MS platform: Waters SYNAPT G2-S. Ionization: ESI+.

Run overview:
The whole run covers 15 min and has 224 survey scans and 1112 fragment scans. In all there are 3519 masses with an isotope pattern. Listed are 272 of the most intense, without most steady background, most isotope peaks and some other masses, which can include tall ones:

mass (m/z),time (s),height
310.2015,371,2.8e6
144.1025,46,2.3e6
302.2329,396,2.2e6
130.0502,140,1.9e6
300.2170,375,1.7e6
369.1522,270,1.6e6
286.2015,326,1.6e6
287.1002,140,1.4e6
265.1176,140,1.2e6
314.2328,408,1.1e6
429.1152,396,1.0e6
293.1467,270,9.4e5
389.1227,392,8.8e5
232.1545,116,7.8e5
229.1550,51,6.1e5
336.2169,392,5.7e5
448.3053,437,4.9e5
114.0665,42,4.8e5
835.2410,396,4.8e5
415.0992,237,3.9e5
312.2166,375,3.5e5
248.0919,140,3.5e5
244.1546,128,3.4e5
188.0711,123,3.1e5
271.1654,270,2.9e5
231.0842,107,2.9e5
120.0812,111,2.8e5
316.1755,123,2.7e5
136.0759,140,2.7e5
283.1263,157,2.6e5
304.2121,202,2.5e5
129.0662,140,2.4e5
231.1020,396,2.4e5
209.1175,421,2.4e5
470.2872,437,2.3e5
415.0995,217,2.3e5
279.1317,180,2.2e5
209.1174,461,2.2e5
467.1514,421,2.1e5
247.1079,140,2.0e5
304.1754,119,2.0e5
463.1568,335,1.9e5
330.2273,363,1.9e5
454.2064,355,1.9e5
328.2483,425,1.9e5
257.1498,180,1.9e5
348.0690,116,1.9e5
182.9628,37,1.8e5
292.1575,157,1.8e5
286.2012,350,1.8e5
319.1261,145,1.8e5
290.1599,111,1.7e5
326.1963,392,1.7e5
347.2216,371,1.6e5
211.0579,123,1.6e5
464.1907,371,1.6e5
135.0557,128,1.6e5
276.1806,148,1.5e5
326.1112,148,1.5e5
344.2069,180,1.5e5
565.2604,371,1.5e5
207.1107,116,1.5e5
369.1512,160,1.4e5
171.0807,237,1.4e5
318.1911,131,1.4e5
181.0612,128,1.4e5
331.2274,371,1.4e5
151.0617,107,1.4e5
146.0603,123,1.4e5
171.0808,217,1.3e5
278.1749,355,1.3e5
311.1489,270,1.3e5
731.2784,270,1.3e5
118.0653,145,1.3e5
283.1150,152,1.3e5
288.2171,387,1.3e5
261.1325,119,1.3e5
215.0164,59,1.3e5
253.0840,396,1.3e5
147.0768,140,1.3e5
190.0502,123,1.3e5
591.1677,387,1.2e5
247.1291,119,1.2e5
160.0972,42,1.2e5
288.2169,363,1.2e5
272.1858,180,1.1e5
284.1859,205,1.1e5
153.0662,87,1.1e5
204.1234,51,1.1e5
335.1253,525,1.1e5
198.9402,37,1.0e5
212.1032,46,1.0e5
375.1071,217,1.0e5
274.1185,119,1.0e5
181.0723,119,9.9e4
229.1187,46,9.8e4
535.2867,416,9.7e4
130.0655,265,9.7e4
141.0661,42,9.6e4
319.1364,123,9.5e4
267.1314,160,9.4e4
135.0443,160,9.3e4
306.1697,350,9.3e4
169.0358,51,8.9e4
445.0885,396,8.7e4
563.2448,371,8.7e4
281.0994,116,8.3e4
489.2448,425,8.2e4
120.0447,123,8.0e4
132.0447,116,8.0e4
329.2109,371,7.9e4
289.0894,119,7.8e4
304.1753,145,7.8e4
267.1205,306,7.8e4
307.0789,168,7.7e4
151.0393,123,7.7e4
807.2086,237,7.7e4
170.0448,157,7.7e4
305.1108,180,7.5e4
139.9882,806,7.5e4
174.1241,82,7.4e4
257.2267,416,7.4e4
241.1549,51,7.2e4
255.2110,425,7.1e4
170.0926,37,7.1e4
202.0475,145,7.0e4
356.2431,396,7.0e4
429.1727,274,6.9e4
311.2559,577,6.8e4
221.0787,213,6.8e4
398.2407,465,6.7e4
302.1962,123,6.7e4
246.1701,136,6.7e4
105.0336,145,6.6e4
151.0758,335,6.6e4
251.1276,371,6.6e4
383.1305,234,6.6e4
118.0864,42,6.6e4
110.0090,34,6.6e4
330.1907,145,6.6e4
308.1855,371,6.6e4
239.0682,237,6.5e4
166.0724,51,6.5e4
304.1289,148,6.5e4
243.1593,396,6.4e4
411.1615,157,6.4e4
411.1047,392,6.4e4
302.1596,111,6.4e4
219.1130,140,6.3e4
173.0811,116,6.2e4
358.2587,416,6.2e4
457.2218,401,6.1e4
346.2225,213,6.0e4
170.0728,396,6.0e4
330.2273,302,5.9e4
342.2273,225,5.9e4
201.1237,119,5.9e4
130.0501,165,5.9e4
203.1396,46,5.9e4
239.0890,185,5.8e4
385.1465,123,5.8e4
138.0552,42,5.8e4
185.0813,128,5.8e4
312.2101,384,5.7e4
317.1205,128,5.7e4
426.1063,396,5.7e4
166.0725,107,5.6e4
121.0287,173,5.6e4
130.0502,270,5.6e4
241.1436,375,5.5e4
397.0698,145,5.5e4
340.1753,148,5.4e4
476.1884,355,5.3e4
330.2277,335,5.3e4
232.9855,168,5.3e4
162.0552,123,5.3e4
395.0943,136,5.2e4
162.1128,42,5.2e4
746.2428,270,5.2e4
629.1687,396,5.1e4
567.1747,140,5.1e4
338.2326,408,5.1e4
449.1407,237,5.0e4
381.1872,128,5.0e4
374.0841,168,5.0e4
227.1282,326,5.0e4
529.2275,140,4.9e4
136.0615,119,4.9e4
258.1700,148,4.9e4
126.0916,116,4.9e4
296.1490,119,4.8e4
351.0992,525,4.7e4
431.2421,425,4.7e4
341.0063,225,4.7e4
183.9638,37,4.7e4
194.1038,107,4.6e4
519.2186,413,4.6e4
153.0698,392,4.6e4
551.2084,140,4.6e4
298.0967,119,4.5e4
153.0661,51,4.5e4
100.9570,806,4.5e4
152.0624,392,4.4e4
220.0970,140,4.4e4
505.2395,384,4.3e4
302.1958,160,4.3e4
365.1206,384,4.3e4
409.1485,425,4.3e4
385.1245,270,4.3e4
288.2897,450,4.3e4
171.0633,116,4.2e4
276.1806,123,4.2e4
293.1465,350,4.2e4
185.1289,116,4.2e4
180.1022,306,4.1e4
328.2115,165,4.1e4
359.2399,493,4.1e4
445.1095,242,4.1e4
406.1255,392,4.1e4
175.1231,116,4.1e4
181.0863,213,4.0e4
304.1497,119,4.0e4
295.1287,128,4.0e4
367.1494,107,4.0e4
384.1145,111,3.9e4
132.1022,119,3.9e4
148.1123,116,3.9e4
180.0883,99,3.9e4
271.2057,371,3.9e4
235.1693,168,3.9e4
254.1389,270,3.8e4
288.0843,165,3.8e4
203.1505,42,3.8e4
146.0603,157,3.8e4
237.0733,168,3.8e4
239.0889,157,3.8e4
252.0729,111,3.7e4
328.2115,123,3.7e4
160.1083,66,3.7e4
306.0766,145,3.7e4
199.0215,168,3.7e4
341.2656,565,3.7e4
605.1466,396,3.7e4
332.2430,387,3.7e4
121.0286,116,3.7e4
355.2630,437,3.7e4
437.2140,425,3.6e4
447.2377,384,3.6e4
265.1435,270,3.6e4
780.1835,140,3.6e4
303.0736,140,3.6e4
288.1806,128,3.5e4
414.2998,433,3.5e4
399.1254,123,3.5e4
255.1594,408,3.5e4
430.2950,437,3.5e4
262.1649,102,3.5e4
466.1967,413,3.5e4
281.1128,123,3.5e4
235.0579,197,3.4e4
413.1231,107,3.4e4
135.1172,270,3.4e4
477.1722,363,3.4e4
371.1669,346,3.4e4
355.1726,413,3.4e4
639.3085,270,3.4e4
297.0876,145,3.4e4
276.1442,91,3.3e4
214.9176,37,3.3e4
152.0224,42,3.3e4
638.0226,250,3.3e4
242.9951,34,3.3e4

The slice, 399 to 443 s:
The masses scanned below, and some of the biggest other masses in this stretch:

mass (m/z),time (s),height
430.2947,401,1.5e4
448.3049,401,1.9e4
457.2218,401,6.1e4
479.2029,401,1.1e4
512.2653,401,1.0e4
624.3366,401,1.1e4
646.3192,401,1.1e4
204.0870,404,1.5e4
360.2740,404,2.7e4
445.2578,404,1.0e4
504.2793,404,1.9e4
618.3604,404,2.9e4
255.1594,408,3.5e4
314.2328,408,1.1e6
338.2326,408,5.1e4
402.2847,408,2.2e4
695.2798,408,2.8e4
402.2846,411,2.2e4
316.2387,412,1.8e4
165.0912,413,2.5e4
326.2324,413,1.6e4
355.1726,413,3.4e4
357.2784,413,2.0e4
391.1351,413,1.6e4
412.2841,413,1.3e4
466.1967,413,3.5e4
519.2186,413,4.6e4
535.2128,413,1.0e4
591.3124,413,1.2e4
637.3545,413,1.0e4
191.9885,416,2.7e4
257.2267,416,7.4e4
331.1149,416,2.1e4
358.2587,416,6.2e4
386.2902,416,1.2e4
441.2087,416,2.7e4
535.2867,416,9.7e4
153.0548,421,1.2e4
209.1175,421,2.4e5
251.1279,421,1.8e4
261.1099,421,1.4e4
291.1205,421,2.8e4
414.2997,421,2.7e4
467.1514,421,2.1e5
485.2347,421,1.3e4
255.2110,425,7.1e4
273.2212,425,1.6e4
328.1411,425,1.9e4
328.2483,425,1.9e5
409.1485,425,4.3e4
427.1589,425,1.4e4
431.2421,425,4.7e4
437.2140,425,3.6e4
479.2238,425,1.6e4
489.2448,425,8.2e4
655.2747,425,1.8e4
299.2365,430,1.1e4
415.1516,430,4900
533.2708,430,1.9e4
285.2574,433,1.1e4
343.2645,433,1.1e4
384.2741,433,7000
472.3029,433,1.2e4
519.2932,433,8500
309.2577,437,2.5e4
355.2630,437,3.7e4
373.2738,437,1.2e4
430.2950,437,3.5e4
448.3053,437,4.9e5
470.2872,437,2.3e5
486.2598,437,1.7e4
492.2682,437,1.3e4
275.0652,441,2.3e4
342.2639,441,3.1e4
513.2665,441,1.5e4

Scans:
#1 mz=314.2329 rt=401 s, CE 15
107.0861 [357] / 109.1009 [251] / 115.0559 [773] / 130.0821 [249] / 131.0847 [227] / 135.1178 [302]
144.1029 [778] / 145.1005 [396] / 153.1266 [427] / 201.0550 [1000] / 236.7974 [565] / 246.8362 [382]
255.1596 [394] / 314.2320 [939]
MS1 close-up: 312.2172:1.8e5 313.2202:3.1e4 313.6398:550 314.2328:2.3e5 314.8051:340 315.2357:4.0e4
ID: Tentative composition C17H32NO4+. A better scan would help confirm this. Much of the strong signal is not assigned to this ion.

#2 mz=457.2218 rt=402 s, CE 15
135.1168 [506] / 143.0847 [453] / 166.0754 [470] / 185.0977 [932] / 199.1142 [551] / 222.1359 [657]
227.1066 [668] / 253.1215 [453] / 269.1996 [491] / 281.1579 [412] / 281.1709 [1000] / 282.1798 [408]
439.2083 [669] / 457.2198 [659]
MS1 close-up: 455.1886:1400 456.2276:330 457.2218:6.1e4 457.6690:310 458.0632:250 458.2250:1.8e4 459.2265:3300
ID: Tentative composition C26H33O7+. Confidence 0.59.
Annotated peaks: 457.2198: C26H33O7+ (precursor); 439.2083: C26H31O6+ (H2O lost); 281.1579: C12H25O7+; 253.1215: C17H17O2+; 227.1066: C15H15O2+; 185.0977: C13H13O+; 143.0847: C11H11+; 135.1168: C10H15+

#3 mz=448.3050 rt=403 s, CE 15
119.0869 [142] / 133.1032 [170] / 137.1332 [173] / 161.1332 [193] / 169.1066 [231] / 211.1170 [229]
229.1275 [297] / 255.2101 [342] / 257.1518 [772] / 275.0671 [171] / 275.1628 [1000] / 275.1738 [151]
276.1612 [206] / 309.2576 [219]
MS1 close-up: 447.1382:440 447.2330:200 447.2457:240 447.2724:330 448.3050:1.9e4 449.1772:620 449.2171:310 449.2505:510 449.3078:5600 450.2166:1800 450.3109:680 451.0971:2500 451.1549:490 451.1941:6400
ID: Tentative composition C26H42NO5+. Confidence 0.70.
Annotated peaks: 309.2576: C23H33+; 276.1612: C16H22NO3+; 275.1628: C17H23O3+; 257.1518: C17H21O2+; 255.2101: C19H27+; 161.1332: C12H17+; 137.1332: C10H17+; 119.0869: C9H11+

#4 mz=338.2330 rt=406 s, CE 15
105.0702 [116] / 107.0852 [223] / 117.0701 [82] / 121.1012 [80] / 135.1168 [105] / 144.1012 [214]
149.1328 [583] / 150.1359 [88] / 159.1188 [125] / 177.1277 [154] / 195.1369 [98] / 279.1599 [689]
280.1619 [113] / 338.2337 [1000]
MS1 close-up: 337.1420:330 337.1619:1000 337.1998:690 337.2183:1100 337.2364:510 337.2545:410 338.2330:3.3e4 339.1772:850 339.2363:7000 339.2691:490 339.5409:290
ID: Likely the lipid CAR 12:3 (C19H31NO4, [M+H]+). Confidence 0.79.
Annotated peaks: 338.2337: C19H32NO4+ (precursor); 279.1599: C16H23O4+ (C3H9N lost); 195.1369: C12H19O2+; 177.1277: C12H17O+; 149.1328: C11H17+; 144.1012: C7H14NO2+; 135.1168: C10H15+; 121.1012: C9H13+; 117.0701: C9H9+; 107.0852: C8H11+; 105.0702: C8H9+

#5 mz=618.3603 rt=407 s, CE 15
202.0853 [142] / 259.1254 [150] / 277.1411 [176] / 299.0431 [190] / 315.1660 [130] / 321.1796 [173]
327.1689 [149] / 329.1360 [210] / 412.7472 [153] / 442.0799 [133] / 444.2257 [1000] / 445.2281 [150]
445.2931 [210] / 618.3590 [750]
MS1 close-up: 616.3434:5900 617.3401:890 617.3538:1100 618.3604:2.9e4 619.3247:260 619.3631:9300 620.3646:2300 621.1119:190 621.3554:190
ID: [M+Na]+ of C32H53NO9; a weak lead is CC(=O)NC1C(OC2CCC3(C)C(C2)CC(O)C2C3CCC3(C)C(C(C)CCC(=O)O)CCC23)OC(CO)C(O)C1O or something close to it. Confidence 0.50. Class: Steroids and steroid derivatives. A better scan would help confirm this.
Chance of each structure for C32H53NO9 [M+Na]+: CC(=O)NC1C(OC2CCC3(C)C(C2)CC(O)C2C3CCC3(C)C(C(C)CCC(=O)O)CCC23)OC(CO)C(O)C1O 0.11; CC(=O)NC1C(OC2CC3C4CCC(C(C)CCC(=O)O)C4(C)CCC3C3(C)CCC(O)CC23)OC(CO)C(O)C1O 0.09; CC(=O)NC1C(OC2CCC3(C)C(CCC4C3CC(O)C3(C)C(C(C)CCC(=O)O)CCC43)C2)OC(CO)C(O)C1O 0.08; CC(=O)NC1C(OC2CC3CC(O)CCC3(C)C3CCC4(C)C(C(C)CCC(=O)O)CCC4C23)OC(CO)C(O)C1O 0.05; CC(=O)NC1C(OC2CCC3(C)C(C2)C(O)CC2C4CCC(C(C)CCC(=O)O)C4(C)CCC23)OC(CO)C(O)C1O 0.04; none of these 0.63
Annotated peaks: 618.3590: C32H53NNaO9+ (precursor); 444.2257: C21H34NO9+; 315.1660: C12H27O9+; 277.1411: C14H22NaO4+

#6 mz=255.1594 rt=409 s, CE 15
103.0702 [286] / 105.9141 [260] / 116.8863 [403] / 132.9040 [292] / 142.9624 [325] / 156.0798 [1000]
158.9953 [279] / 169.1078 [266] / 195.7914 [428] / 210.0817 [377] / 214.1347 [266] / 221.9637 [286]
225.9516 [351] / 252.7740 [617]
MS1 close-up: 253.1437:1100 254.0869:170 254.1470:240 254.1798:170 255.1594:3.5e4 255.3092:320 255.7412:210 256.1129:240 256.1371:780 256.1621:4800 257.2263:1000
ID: Appears at about the same time as scan 1, which has this ion among its fragments, so it may be a piece formed before the scan. From this scan alone: Tentative composition C14H23O4+. A better scan would help confirm this. Much of the strong signal is not assigned to this ion.

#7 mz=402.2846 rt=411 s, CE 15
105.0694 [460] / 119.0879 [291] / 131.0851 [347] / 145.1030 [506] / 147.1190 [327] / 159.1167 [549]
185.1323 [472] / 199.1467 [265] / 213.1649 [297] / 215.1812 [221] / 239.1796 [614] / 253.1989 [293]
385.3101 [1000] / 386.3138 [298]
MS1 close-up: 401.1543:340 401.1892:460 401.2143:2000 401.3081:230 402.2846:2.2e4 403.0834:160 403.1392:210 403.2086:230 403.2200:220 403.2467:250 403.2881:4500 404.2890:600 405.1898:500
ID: No confident formula. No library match.

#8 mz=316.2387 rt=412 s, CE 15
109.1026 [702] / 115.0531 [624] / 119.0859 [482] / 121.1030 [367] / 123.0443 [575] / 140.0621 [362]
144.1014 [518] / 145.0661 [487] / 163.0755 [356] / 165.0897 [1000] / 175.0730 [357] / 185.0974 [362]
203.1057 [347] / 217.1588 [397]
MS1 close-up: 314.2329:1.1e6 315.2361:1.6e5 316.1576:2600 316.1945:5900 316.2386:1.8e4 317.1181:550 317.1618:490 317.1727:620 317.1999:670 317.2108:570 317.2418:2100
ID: Low-mass fragments fit 119.0859 C9H11+, 109.1026 C8H13+. Ranked ion formulas (unconfirmed): C19H30N3O+, score 0.31. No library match.

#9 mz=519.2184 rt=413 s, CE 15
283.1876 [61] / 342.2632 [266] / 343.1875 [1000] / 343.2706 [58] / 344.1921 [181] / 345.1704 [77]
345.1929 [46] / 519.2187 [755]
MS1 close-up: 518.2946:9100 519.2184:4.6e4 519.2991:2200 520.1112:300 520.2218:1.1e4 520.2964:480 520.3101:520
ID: Likely formula C25H36O10 ([M+Na]+, ion C25H36NaO10+). A better scan would help confirm this. Confidence 0.87.
Annotated peaks: 519.2187: C25H36NaO10+ (precursor); 343.1875: C19H28NaO4+; 283.1876: C14H28NaO4+

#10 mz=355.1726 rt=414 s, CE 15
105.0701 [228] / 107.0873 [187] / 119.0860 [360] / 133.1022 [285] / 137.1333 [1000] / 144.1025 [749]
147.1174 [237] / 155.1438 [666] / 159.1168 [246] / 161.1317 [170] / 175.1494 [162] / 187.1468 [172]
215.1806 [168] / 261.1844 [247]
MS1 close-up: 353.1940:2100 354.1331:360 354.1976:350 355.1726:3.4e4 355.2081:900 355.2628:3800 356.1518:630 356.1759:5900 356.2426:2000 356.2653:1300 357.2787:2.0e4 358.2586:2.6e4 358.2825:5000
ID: Likely formula C16H28O7 ([M+Na]+, ion C16H28NaO7+). A better scan would help confirm this. Confidence 0.80.
Chance of each structure for C16H28O7 [M+Na]+: CC1CCC(C(C)C)C(OC2OC(C(=O)O)C(O)C(O)C2O)C1 0.23; none of these 0.77
Annotated peaks: 175.1494: C13H19+; 161.1317: C12H17+; 159.1168: C12H15+; 155.1438: C10H19O+; 147.1174: C11H15+; 137.1333: C10H17+; 133.1022: C10H13+; 119.0860: C9H11+; 105.0701: C8H9+

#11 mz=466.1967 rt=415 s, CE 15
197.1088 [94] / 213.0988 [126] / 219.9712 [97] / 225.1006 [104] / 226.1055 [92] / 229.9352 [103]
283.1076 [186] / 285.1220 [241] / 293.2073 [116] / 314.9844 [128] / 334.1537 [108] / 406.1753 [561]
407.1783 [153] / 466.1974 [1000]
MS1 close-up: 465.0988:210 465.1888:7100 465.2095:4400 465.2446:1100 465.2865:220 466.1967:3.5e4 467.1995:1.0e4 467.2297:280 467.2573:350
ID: Tentative composition C25H28N3O6+. The call may need more than this one scan. Confidence 0.59.
Chance of each structure for C25H27N3O6 [M+H]+: Uroerythrin, C=CC1=C(C)C(=O)N=C1C=c1[nH]c(=Cc2[nH]c(O)c(C)c2CCC(=O)O)c(CCC(=O)O)c1C 0.18; C=CC1=C(C)C(=Cc2[nH]c(C=C3NC(=O)C(C)=C3CCC(=O)O)c(CCC(=O)O)c2C)NC1=O 0.17; none of these 0.65
Annotated peaks: 466.1974: C25H28N3O6+ (precursor); 406.1753: C23H24N3O4+ (C2H4O2 lost); 334.1537: C20H20N3O2+; 285.1220: C16H17N2O3+; 283.1076: C16H15N2O3+; 226.1055: C6H16N3O6+; 197.1088: C13H13N2+

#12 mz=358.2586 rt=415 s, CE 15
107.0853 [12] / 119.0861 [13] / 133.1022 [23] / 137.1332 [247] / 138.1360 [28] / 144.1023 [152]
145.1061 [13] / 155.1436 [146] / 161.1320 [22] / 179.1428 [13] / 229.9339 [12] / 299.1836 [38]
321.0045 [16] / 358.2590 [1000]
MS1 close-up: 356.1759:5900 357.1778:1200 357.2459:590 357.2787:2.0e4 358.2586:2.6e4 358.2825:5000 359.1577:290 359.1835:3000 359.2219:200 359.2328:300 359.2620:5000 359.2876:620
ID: Likely formula C19H35NO5 ([M+H]+, ion C19H36NO5+). Confidence 0.86.
Annotated peaks: 358.2590: C19H36NO5+ (precursor); 299.1836: C16H27O5+ (C3H9N lost); 179.1428: C12H19O+; 161.1320: C12H17+; 155.1436: C10H19O+; 144.1023: C7H14NO2+; 137.1332: C10H17+; 133.1022: C10H13+; 119.0861: C9H11+; 107.0853: C8H11+

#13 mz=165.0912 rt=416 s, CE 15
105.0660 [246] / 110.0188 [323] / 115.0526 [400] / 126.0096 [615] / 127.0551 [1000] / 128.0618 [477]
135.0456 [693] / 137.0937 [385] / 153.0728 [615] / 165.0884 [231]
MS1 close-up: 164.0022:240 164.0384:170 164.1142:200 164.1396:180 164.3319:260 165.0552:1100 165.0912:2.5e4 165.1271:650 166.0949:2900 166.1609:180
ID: Tentative composition C10H13O2+.

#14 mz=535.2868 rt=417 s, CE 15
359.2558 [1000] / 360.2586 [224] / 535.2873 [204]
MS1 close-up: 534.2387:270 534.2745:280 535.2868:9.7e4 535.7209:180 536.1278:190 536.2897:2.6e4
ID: Likely formula C27H44O9 ([M+Na]+, ion C27H44NaO9+). Confidence 0.98. Class: Steroids and steroid derivatives.
Chance of each structure for C27H44O9 [M+Na]+: Pregnanetriol 3a-O-b-glucuronide, CC(O)C1(O)CCC2C3CCC4CC(OC5OC(C(=O)O)C(O)C(O)C5O)CCC4(C)C3CCC21C 0.09; CC(O)C1CCC2C3CC(O)C4CC(OC5OC(C(=O)O)C(O)C(O)C5O)CCC4(C)C3CCC12C 0.04; none of these 0.87
Annotated peaks: 535.2873: C27H44NaO9+ (precursor); 359.2558: C21H36NaO3+

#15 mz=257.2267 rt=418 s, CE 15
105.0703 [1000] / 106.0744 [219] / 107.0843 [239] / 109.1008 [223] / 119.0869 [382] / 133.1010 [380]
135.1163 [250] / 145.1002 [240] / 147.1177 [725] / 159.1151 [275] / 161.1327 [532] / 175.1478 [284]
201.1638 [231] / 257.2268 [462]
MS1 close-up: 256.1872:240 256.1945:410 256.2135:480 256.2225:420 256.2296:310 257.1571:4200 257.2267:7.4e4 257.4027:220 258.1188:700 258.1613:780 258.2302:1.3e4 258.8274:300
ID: The ion is C19H29+. Confidence 1.00.
Annotated peaks: 257.2268: C19H29+ (precursor); 201.1638: C15H21+ (C4H8 lost); 175.1478: C13H19+ (C6H10 lost); 161.1327: C12H17+ (C7H12 lost); 147.1177: C11H15+; 145.1002: C11H13+; 135.1163: C10H15+; 133.1010: C10H13+; 119.0869: C9H11+; 109.1008: C8H13+; 107.0843: C8H11+; 105.0703: C8H9+

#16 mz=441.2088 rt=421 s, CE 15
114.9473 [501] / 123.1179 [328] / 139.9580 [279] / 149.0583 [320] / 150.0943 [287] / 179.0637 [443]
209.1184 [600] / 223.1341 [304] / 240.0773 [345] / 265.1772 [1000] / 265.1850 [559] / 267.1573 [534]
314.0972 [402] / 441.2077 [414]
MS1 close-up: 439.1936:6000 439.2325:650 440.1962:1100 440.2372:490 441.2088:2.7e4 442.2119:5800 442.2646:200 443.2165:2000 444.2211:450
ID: Likely formula C20H34O9 ([M+Na]+, ion C20H34NaO9+). A better scan would help confirm this. Confidence 0.90.
Annotated peaks: 441.2077: C20H34NaO9+ (precursor); 265.1772: C14H26NaO3+; 223.1341: C13H19O3+; 209.1184: C12H17O3+; 149.0583: C7H10NaO2+; 123.1179: C9H15+

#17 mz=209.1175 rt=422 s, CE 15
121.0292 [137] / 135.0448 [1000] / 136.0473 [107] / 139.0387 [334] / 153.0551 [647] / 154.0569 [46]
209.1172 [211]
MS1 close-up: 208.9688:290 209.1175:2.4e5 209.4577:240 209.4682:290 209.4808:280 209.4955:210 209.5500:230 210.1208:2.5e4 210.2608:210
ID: Likely formula C12H16O3 ([M+H]+, ion C12H17O3+). Confidence 0.84.
Annotated peaks: 209.1172: C12H17O3+ (precursor); 153.0551: C8H9O3+ (C4H8 lost); 139.0387: C7H7O3+ (C5H10 lost); 135.0448: C8H7O2+ (C4H10O lost); 121.0292: C7H5O2+ (C5H12O lost)

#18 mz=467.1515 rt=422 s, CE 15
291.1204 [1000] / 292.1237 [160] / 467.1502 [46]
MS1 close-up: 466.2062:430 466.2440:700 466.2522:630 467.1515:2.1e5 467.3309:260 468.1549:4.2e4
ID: Tentative composition C20H28NaO11+. Confidence 0.63.
Annotated peaks: 467.1502: C20H28NaO11+ (precursor); 291.1204: C14H20NaO5+

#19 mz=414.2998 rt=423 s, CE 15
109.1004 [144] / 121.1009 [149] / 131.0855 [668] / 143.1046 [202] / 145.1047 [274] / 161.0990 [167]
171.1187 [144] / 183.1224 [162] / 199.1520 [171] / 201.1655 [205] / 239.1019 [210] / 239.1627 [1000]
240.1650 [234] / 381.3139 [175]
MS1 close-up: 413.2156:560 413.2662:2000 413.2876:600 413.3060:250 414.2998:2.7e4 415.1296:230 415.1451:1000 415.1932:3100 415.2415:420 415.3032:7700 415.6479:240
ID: Tentative composition C26H40NO3+. Confidence 0.57.
Annotated peaks: 239.1627: C14H23O3+; 201.1655: C15H21+; 131.0855: C10H11+; 121.1009: C9H13+; 109.1004: C8H13+

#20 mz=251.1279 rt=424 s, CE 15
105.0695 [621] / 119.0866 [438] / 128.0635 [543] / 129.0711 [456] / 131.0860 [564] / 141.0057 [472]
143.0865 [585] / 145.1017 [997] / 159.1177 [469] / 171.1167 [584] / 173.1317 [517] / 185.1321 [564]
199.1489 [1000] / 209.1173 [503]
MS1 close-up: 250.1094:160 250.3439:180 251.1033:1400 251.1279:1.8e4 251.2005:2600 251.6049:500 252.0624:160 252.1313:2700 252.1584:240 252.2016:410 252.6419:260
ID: Likely formula C14H18O4 ([M+H]+, ion C14H19O4+). Confidence 0.86.
Annotated peaks: 209.1173: C12H17O3+ (C2H2O lost); 173.1317: C13H17+ (CH2O4 lost); 171.1167: C13H15+ (CH4O4 lost); 159.1177: C12H15+ (C2H4O4 lost); 145.1017: C11H13+; 143.0865: C11H11+; 131.0860: C10H11+; 129.0711: C10H9+; 119.0866: C9H11+; 105.0695: C8H9+

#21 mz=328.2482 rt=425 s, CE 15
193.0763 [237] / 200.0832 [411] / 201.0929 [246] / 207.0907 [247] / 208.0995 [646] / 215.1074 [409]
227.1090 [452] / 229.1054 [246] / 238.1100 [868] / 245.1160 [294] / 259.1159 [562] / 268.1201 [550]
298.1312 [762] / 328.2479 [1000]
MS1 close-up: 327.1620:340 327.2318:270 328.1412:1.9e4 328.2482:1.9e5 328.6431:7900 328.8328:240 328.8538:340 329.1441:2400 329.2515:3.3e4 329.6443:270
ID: Tentative composition C18H34NO4+. A better scan would help confirm this. Much of the strong signal is not assigned to this ion.

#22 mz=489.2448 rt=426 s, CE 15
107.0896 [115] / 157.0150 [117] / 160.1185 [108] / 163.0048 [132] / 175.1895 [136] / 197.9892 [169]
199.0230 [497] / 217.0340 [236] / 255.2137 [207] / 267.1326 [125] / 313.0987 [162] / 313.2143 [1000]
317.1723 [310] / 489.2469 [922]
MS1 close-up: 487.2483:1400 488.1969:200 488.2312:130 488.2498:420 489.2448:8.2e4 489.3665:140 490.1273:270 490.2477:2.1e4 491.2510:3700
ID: Tentative composition C25H38NaO8+. Confidence 0.66.
Chance of each structure for C25H38O8 [M+Na]+: Androsterone glucuronide, CC12CCC3C(CCC4CC(OC5OC(C(=O)O)C(O)C(O)C5O)CCC43C)C1CCC2=O 0.24; none of these 0.76
Annotated peaks: 489.2469: C25H38NaO8+ (precursor); 313.2143: C19H30NaO2+; 217.0340: C8H9O7+

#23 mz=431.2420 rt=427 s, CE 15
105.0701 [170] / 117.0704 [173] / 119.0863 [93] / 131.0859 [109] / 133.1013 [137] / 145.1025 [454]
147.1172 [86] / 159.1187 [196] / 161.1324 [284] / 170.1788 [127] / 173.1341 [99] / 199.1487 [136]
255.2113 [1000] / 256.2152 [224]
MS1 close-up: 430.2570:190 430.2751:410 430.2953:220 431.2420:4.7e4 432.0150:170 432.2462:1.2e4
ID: Likely Androsterone glucuronide, CC12CCC3C(CCC4CC(OC5OC(C(=O)O)C(O)C(O)C5O)CCC43C)C1CCC2=O or a close isomer (C25H38O8, [M+H-2H2O]+). Confidence 0.80. Class: Steroids and steroid derivatives.
Annotated peaks: 255.2113: C19H27+; 199.1487: C15H19+; 173.1341: C13H17+; 161.1324: C12H17+; 147.1172: C11H15+; 145.1025: C11H13+; 133.1013: C10H13+; 131.0859: C10H11+; 119.0863: C9H11+; 117.0704: C9H9+; 105.0701: C8H9+

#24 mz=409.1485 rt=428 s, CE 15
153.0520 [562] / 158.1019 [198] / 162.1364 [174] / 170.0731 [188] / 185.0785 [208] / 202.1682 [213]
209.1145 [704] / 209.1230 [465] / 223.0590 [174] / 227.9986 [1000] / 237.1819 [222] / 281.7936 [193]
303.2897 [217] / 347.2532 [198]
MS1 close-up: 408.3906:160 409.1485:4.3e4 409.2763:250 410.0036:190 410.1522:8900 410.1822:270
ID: Tentative composition C20H25O9+. Another ion of the same compound would help confirm this. Much of the strong signal is not assigned to this ion.

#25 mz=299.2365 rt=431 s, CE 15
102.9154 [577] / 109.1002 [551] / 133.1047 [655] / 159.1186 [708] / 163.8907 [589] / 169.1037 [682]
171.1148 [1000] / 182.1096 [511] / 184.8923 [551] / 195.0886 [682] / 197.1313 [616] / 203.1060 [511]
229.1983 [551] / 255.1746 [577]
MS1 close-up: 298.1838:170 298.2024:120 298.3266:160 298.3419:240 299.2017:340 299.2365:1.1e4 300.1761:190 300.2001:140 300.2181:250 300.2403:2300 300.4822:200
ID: No confident formula. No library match.

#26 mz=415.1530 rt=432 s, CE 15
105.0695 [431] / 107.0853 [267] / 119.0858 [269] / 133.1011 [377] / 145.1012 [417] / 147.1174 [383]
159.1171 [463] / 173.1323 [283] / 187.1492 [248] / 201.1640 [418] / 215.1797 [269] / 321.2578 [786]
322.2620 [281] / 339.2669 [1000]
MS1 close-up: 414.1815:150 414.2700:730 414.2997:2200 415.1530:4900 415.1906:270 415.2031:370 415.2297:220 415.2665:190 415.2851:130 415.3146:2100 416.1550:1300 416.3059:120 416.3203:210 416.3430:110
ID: Low-mass fragments fit 159.1171 C12H15+, 147.1174 C11H15+, 145.1012 C11H13+, 133.1011 C10H13+, 119.0858 C9H11+. No confident formula. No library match.

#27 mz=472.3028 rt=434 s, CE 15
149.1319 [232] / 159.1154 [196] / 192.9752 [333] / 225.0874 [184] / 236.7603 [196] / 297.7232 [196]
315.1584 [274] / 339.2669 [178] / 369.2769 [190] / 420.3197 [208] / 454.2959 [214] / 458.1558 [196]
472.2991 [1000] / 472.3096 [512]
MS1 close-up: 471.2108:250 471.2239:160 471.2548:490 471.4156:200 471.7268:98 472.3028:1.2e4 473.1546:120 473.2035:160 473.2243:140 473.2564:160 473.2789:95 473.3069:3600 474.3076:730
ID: Tentative composition C26H43NNaO5+. A better scan would help confirm this.

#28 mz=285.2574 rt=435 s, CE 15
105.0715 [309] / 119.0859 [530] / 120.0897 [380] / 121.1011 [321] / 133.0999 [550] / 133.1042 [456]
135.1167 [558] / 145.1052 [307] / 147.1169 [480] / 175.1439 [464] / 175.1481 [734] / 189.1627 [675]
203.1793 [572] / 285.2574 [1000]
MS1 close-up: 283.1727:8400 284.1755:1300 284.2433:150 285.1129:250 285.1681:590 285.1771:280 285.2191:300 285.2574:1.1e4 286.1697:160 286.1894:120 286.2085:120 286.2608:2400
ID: Tentative composition C21H33+.

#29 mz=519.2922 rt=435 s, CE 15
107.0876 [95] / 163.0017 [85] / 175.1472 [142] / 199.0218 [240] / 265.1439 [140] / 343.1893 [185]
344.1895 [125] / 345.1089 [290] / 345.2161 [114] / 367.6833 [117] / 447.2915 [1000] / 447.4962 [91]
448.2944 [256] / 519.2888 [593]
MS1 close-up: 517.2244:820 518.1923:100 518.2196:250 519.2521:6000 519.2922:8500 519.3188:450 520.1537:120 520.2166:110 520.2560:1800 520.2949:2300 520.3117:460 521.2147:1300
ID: Tentative composition C27H44NaO8+. A better scan would help confirm this.

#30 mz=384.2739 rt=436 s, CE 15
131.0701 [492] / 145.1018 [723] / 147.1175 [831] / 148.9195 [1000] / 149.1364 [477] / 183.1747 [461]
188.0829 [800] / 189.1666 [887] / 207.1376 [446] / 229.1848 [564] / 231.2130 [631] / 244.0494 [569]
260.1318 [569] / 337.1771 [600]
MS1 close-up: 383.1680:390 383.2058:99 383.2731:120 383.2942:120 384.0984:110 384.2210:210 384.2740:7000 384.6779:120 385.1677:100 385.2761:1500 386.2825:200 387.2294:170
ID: Tentative composition C21H38NO5+. A better scan would help confirm this. Much of the strong signal is not assigned to this ion.

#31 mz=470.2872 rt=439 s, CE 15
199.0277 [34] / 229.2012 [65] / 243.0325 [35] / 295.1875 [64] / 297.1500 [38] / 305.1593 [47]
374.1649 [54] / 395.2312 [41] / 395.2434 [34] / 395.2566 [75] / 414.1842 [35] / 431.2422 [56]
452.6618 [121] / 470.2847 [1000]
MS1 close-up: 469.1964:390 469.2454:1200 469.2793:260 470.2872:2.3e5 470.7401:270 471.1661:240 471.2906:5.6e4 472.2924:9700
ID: The ion is C26H41NNaO5+. A better scan would help confirm this.

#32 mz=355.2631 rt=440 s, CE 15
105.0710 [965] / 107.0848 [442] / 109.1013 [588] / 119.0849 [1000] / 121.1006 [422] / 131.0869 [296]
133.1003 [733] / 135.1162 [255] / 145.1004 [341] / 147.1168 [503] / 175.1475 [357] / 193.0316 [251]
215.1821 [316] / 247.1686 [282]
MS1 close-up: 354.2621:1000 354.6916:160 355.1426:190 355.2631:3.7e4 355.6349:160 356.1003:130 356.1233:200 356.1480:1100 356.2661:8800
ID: Tentative composition C24H35O2+. Confidence 0.54.
Annotated peaks: 247.1686: C16H23O2+; 175.1475: C13H19+; 147.1168: C11H15+; 145.1004: C11H13+; 135.1162: C10H15+; 133.1003: C10H13+; 131.0869: C10H11+; 121.1006: C9H13+; 119.0849: C9H11+; 109.1013: C8H13+; 107.0848: C8H11+; 105.0710: C8H9+

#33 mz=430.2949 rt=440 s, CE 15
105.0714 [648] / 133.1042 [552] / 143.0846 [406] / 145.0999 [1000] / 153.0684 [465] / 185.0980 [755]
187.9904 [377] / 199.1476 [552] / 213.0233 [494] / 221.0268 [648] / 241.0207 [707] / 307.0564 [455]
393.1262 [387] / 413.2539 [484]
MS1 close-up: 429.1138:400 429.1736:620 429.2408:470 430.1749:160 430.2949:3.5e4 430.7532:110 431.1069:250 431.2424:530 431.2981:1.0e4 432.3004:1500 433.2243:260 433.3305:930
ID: Tentative composition C26H40NO4+. A better scan would help confirm this. Much of the strong signal is not assigned to this ion.

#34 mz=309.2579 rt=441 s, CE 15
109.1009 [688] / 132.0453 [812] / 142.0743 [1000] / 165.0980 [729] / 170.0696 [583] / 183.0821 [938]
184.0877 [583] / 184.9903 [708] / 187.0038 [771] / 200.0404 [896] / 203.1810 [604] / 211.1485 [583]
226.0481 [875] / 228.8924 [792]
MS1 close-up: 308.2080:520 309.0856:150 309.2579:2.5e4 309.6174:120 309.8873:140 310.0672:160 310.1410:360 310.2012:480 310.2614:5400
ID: Tentative composition C23H33+. May be an in-source fragment. Much of the strong signal is not assigned to this ion.

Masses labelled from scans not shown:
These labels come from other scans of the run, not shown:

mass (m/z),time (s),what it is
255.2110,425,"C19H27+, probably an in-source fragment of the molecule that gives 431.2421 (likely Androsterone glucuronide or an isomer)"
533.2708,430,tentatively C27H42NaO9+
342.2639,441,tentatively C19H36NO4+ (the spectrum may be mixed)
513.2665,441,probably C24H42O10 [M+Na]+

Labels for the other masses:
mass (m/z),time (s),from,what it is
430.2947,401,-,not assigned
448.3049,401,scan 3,tentatively C26H42NO5+
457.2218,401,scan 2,tentatively C26H33O7+
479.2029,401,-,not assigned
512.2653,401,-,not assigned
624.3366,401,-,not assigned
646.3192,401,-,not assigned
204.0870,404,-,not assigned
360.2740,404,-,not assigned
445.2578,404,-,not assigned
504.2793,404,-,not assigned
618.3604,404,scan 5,"tentatively CC(=O)NC1C(OC2CCC3(C)C(C2)CC(O)C2C3CCC3(C)C(C(C)CCC(=O)O)CCC23)OC(CO)C(O)C1O or an isomer, C32H53NO9 [M+Na]+"
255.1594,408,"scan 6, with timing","C14H23O4+, probably an in-source fragment of the molecule that gives 314.2328 (tentatively C17H32NO4+)"
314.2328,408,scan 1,tentatively C17H32NO4+ (the spectrum may be mixed)
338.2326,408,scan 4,"likely CAR 12:3, C19H31NO4 [M+H]+"
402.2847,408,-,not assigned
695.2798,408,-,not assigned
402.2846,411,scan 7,not assigned
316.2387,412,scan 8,not assigned
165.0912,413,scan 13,tentatively C10H13O2+
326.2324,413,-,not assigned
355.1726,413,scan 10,probably C16H28O7 [M+Na]+
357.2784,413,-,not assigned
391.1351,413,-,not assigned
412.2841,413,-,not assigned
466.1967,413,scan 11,tentatively C25H28N3O6+
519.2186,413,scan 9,probably C25H36O10 [M+Na]+
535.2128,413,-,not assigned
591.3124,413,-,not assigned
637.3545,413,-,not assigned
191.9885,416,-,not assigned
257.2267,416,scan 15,C19H29+
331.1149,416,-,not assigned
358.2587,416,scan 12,probably C19H35NO5 [M+H]+
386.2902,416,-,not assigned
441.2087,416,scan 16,probably C20H34O9 [M+Na]+
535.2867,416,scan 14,probably C27H44O9 [M+Na]+
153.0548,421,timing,probably an in-source fragment of the molecule that gives 209.1175 (C12H16O3)
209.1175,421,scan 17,probably C12H16O3 [M+H]+
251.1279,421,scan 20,probably C14H18O4 [M+H]+
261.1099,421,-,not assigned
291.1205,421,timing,probably an in-source fragment of the molecule that gives 467.1514 (tentatively C20H28NaO11+)
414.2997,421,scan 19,tentatively C26H40NO3+
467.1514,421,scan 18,tentatively C20H28NaO11+
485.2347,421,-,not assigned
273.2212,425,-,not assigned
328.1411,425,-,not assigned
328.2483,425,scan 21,tentatively C18H34NO4+ (the spectrum may be mixed)
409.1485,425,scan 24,tentatively C20H25O9+ (the spectrum may be mixed)
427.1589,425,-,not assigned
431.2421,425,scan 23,"likely Androsterone glucuronide or an isomer, C25H38O8 [M+H-2H2O]+"
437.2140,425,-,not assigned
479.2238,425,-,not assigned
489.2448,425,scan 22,tentatively C25H38NaO8+
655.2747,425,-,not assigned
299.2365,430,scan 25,not assigned
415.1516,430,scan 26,not assigned
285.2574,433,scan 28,tentatively C21H33+
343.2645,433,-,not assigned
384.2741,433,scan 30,tentatively C21H38NO5+ (the spectrum may be mixed)
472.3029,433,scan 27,tentatively C26H43NNaO5+
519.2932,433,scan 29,tentatively C27H44NaO8+
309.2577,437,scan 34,tentatively C23H33+ (the spectrum may be mixed)
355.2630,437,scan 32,tentatively C24H35O2+
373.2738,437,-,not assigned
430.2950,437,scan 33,tentatively C26H40NO4+ (the spectrum may be mixed)
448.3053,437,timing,probably [M+H]+ of the molecule that gives 470.2872 (C26H41NO5)
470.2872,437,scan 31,"probably C26H41NNaO5+, which with 448.3053, 486.2598 and 492.2682 fits [M+Na]+ of C26H41NO5"
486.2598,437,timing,probably [M+K]+ of the molecule that gives 470.2872 (C26H41NO5)
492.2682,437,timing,probably [M+2Na-H]+ of the molecule that gives 470.2872 (C26H41NO5)
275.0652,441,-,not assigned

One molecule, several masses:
- At 421 s, 2 masses probably come from one molecule, C12H16O3: 209.1175 [M+H]+ and 153.0548 fragment.
- At 425 s, 2 masses probably come from one molecule, likely Androsterone glucuronide or an isomer (C25H38O8): 431.2421 [M+H-2H2O]+ and 255.2110 fragment.
- At 437 s, 4 masses probably come from one molecule, C26H41NO5: 470.2872 [M+Na]+, 448.3053 [M+H]+, 486.2598 [M+K]+ and 492.2682 [M+2Na-H]+.